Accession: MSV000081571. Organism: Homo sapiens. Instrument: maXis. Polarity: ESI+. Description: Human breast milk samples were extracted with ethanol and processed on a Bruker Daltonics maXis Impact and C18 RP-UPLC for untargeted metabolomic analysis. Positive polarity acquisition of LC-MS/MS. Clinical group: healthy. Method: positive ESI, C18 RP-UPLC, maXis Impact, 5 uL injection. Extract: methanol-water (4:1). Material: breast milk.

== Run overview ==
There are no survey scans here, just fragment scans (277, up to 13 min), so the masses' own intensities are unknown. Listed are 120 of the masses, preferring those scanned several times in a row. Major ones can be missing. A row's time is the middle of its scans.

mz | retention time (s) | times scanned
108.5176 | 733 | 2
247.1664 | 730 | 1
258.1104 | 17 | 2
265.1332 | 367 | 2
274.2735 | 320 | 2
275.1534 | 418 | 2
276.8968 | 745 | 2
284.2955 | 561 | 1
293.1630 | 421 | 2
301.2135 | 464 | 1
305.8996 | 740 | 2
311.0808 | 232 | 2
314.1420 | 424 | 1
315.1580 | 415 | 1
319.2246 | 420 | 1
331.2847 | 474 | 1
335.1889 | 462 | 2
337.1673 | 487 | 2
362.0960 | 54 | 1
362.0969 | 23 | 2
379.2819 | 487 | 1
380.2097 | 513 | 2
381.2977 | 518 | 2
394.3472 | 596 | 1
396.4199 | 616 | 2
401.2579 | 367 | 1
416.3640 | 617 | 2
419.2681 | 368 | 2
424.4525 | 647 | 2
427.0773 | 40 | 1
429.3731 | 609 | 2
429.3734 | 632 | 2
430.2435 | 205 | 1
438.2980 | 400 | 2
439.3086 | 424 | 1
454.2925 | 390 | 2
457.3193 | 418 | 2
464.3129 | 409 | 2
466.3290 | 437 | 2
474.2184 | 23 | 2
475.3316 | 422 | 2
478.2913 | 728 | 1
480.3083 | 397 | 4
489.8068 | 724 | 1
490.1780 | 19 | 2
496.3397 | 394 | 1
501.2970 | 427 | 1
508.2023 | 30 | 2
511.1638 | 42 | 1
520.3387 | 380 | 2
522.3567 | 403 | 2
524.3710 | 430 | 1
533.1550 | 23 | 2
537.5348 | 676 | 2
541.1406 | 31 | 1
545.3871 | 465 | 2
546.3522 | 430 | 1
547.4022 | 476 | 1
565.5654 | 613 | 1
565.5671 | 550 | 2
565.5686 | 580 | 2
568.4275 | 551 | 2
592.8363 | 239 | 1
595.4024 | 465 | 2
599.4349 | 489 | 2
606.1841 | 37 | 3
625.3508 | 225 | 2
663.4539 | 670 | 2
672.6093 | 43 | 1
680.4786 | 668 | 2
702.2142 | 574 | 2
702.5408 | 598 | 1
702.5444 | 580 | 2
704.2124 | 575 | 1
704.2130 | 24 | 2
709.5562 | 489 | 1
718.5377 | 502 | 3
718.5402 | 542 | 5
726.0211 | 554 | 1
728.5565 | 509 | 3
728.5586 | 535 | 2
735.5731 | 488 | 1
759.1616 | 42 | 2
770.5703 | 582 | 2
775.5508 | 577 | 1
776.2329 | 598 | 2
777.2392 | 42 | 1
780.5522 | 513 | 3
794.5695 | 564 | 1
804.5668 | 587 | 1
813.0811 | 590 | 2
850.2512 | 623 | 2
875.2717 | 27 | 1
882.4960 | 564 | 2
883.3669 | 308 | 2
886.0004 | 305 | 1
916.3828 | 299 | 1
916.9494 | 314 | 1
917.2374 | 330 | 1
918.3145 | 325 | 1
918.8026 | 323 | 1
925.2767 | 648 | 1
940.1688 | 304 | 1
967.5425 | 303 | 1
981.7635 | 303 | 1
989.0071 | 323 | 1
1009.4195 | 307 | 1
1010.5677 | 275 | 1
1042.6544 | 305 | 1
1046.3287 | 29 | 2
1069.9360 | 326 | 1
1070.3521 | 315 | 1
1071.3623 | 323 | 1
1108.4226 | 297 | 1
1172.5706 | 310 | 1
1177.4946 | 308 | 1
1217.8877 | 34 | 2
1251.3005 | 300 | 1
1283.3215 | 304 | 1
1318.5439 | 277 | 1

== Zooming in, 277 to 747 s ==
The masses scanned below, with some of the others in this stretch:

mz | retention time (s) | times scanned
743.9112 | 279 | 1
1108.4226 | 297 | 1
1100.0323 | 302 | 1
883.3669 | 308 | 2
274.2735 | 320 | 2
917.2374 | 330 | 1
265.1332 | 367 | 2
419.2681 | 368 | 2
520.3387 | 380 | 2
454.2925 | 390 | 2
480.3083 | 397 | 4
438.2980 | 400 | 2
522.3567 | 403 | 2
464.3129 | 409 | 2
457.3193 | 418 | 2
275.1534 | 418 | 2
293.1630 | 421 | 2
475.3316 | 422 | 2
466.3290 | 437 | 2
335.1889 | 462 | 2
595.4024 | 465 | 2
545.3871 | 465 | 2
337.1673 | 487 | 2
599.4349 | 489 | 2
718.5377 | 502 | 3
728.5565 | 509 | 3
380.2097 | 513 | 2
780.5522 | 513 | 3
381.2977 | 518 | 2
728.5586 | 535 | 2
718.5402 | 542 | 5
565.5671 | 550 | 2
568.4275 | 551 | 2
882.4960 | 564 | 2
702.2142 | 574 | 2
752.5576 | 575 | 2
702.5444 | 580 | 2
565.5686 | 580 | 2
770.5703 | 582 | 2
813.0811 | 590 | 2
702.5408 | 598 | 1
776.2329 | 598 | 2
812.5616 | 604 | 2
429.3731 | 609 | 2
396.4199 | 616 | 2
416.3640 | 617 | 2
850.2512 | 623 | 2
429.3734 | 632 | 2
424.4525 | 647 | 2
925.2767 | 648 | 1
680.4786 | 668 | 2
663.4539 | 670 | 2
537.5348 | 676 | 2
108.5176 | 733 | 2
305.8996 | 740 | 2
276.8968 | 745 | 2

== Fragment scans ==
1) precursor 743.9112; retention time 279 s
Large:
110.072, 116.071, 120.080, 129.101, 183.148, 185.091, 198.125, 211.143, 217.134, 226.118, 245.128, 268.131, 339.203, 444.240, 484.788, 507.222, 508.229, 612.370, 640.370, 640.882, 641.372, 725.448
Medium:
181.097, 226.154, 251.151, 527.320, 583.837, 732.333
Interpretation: Small ions: 120.080 C8H10N+, 116.071 C5H10NO2+. Often a marker: 120.080 (phenylalanine immonium); isomers are possible. No formula scored well. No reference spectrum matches.

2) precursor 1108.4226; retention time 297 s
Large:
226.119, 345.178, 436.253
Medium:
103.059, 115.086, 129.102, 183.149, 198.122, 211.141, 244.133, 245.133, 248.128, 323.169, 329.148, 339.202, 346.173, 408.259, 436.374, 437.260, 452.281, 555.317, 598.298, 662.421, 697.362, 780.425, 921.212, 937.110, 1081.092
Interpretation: Small ions: 115.086 C5H11N2O+. No formula scored well. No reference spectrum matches.

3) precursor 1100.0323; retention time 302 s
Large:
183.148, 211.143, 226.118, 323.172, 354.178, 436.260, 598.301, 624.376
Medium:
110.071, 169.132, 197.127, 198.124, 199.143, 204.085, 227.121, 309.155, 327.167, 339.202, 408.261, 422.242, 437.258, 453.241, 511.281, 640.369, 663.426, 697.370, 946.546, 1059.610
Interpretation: Small ions: 110.071 C5H8N3+. No formula scored well. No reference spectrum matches.

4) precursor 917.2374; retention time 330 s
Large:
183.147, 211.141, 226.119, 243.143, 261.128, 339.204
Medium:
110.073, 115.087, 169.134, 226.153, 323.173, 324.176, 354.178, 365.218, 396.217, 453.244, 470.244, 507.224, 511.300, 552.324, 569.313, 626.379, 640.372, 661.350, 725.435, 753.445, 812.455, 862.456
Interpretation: Small ions: 169.134 C9H17N2O+, 115.087 C5H11N2O+. No formula scored well. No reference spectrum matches.

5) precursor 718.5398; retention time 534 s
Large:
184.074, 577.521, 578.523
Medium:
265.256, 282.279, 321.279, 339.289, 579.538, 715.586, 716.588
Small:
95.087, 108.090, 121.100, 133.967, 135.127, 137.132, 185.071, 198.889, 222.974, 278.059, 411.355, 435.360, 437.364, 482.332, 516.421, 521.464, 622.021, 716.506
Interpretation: Losses from the precursor: C2H8NO4P to 577.521. Composition C39H77NO8P+; not identified further. Class: Glycerophospholipids. This scan alone may not settle the call.

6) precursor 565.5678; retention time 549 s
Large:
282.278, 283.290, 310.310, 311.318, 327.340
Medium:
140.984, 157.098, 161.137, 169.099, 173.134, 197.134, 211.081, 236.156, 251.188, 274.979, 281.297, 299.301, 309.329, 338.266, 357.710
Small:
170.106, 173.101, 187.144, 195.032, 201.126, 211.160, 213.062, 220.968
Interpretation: Best ion formula, uncertain: C36H73N2O2+.
Chance of each structure for C36H72N2O2 [M+H]+: N-[2-(hexadecanoylamino)ethyl]octadecanamide, CCCCCCCCCCCCCCCCCC(=O)NCCNC(=O)CCCCCCCCCCCCCCC 0.22 | N-[4-(hexadecanoylamino)butyl]hexadecanamide, CCCCCCCCCCCCCCCC(=O)NCCCCNC(=O)CCCCCCCCCCCCCCC 0.06 | not listed 0.72

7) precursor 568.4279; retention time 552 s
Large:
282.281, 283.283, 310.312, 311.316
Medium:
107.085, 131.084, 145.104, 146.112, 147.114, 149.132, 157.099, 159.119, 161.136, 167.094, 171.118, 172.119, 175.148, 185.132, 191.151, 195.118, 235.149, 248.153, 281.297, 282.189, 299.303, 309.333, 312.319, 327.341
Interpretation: Small ions: 172.119 C6H14N5O+, 149.132 C11H17+, 107.085 C8H11+. No formula scored well. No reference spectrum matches.

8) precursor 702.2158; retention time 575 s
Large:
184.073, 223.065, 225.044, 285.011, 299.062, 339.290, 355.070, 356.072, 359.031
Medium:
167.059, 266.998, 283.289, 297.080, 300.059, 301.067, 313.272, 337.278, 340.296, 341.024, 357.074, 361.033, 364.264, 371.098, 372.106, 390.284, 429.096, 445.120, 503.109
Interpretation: Likely siloxane background ion.

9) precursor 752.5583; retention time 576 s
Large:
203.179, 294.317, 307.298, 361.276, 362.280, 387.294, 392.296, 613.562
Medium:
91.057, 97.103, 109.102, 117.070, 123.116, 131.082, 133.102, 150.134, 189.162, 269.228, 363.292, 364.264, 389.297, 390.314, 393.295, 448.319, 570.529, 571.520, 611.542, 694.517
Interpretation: Fragments: 392.296 C27H38NO+, 364.264 C25H34NO+, 307.298 C21H39O+, 294.317 C20H40N+, 203.179 C15H23+, 133.102 C10H13+. Tentatively the lipid PE O-38:5 (C43H78NO7P, [M+H]+).

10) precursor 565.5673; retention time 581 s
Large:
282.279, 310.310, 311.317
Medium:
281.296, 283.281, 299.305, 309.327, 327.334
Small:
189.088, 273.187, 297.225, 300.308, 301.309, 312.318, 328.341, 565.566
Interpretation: [M+H]+ of C36H72N2O2; probably N-[2-(hexadecanoylamino)ethyl]octadecanamide, CCCCCCCCCCCCCCCCCC(=O)NCCNC(=O)CCCCCCCCCCCCCCC or a near isomer.

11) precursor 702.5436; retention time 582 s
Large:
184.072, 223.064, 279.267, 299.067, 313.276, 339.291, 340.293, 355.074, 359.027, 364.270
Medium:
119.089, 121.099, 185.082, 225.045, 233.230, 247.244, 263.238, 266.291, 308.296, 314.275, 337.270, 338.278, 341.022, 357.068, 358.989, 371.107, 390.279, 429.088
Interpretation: Fragments: 339.291 C21H39O3+, 308.296 C20H38NO+, 279.267 C19H35O+, 263.238 C18H31O+. Best ion formula, uncertain: C39H77NO7P+.

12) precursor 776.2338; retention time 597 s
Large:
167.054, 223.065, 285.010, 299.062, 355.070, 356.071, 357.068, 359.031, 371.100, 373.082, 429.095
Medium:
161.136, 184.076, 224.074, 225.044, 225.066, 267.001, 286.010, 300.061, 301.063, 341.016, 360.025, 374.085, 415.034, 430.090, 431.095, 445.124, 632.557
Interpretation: Likely siloxane background ion.

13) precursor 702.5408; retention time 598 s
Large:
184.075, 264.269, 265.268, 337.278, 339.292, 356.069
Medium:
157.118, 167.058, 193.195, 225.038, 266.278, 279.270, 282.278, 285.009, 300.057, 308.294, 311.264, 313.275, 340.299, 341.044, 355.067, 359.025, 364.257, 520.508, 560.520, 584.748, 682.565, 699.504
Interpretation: Best ion formula, uncertain: C39H77NO7P+.

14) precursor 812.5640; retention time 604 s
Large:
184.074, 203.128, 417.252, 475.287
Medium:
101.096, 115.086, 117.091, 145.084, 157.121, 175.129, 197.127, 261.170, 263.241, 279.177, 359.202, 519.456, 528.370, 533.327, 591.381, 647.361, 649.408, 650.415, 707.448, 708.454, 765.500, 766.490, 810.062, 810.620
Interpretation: Small ions: 117.091 C6H13O2+, 115.086 C5H11N2O+, 101.096 C6H13O+. No formula scored well. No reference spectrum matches.

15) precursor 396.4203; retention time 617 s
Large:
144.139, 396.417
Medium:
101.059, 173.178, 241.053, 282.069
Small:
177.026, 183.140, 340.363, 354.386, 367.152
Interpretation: Best ion formula, uncertain: C26H54NO+.
Chance of each structure: 4-butyl-4-octadecylmorpholin-4-ium, CCCCCCCCCCCCCCCCCC[N+]1(CCCC)CCOCC1 as [M]+ 0.22 | N-octadecyloctanamide, CCCCCCCCCCCCCCCCCCNC(=O)CCCCCCC as [M+H]+ 0.09 | N-butyldocosanamide, CCCCCCCCCCCCCCCCCCCCCC(=O)NCCCC as [M+H]+ 0.06 | not listed 0.63

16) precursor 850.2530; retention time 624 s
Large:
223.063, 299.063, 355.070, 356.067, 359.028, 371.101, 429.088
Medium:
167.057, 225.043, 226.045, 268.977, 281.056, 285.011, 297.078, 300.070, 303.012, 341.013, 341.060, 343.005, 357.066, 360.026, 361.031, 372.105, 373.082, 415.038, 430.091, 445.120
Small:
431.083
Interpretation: Likely siloxane background ion.

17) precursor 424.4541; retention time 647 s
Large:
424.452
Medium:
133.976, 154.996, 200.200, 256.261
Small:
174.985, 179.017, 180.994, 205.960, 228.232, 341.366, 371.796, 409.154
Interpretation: Composition C28H58NO+; not identified further. This scan alone may not settle the call.

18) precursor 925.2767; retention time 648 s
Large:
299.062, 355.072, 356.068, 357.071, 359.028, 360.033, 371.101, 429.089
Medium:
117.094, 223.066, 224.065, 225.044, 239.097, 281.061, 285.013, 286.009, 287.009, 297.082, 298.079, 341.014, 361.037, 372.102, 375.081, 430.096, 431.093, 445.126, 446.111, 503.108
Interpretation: Likely siloxane background ion.

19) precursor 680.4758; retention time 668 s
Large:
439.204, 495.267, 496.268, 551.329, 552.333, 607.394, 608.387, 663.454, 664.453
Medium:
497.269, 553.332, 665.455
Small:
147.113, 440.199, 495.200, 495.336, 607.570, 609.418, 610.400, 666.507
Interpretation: Best ion formula, uncertain: C42H67NO4P+.

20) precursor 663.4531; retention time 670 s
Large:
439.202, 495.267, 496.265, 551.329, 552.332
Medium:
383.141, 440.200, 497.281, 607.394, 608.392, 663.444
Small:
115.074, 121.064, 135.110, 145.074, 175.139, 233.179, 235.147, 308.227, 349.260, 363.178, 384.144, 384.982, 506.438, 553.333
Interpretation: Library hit: Tris(2,4-di-tert-butylphenyl)phosphate; C42H63O4P; [M+H]+; CC(C)(C)c1ccc(OP(=O)(Oc2ccc(C(C)(C)C)cc2C(C)(C)C)Oc2ccc(C(C)(C)C)cc2C(C)(C)C)c(C(C)(C)C)c1.

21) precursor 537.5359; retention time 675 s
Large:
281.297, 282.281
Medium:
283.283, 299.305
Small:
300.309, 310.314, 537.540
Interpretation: Composition C34H69N2O2+; not identified further. This scan alone may not settle the call.

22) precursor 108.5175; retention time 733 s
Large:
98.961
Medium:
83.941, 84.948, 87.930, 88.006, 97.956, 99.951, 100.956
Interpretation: Likely inorganic or metal-containing ion. This scan alone may not settle the call.

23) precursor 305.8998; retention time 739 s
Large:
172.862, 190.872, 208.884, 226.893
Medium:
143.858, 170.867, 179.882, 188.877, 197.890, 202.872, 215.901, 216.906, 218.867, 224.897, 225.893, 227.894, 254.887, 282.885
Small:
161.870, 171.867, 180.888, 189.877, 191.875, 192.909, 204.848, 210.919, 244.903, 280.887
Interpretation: Likely inorganic or metal-containing ion.

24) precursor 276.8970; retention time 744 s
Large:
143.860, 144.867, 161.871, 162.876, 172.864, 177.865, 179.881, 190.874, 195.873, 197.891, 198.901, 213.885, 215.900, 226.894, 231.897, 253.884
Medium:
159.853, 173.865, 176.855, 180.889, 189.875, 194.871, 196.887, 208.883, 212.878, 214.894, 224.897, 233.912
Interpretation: Likely inorganic or metal-containing ion.

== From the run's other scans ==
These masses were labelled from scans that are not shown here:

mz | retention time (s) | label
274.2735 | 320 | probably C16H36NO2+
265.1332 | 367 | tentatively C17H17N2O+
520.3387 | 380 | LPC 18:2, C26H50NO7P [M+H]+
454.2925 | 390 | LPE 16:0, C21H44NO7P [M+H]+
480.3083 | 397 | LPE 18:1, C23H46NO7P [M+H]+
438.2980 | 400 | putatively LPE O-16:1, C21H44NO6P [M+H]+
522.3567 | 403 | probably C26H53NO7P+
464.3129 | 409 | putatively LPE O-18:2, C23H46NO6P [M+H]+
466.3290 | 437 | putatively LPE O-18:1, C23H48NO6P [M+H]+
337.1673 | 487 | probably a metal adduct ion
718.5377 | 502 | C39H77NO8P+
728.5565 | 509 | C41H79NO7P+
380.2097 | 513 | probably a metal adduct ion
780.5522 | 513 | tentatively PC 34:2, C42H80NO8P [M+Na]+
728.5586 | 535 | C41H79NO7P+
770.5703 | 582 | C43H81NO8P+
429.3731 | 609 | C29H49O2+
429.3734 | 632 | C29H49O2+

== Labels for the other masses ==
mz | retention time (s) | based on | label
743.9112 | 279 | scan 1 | no label
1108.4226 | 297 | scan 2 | no label
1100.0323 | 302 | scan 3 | no label
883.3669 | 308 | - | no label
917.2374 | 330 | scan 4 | no label
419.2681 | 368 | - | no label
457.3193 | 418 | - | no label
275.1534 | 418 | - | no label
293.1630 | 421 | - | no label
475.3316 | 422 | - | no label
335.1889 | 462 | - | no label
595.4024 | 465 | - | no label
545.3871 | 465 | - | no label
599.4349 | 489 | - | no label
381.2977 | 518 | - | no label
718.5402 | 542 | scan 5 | probably C39H77NO8P+
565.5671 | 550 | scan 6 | tentatively C36H73N2O2+
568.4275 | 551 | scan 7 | no label
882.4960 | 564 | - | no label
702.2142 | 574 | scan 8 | probably a siloxane background ion
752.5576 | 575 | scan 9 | tentatively PE O-38:5, C43H78NO7P [M+H]+
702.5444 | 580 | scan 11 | tentatively C39H77NO7P+
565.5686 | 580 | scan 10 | likely N-[2-(hexadecanoylamino)ethyl]octadecanamide or an isomer, C36H72N2O2 [M+H]+, usually a lab contaminant
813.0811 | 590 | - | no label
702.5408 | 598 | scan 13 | tentatively C39H77NO7P+
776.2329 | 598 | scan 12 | probably a siloxane background ion
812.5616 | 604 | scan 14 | no label
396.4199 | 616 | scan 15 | tentatively C26H54NO+
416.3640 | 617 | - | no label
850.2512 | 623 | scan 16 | probably a siloxane background ion
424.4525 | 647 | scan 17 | probably C28H58NO+
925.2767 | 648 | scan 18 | probably a siloxane background ion
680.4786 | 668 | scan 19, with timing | probably [M+NH4]+ of the molecule that gives 663.4539 (putatively Tris(2,4-di-tert-butylphenyl)phosphate), usually a lab contaminant
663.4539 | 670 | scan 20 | putatively Tris(2,4-di-tert-butylphenyl)phosphate, C42H63O4P [M+H]+, usually a lab contaminant
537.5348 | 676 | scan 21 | probably C34H69N2O2+
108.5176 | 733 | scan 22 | probably an inorganic or metal-containing ion
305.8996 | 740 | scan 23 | probably an inorganic or metal-containing ion
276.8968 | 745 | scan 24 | probably an inorganic or metal-containing ion

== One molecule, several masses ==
- At 670 s, 2 masses probably come from one molecule, putatively Tris(2,4-di-tert-butylphenyl)phosphate (C42H63O4P), usually a lab contaminant: 663.4539 [M+H]+ and 680.4786 [M+NH4]+.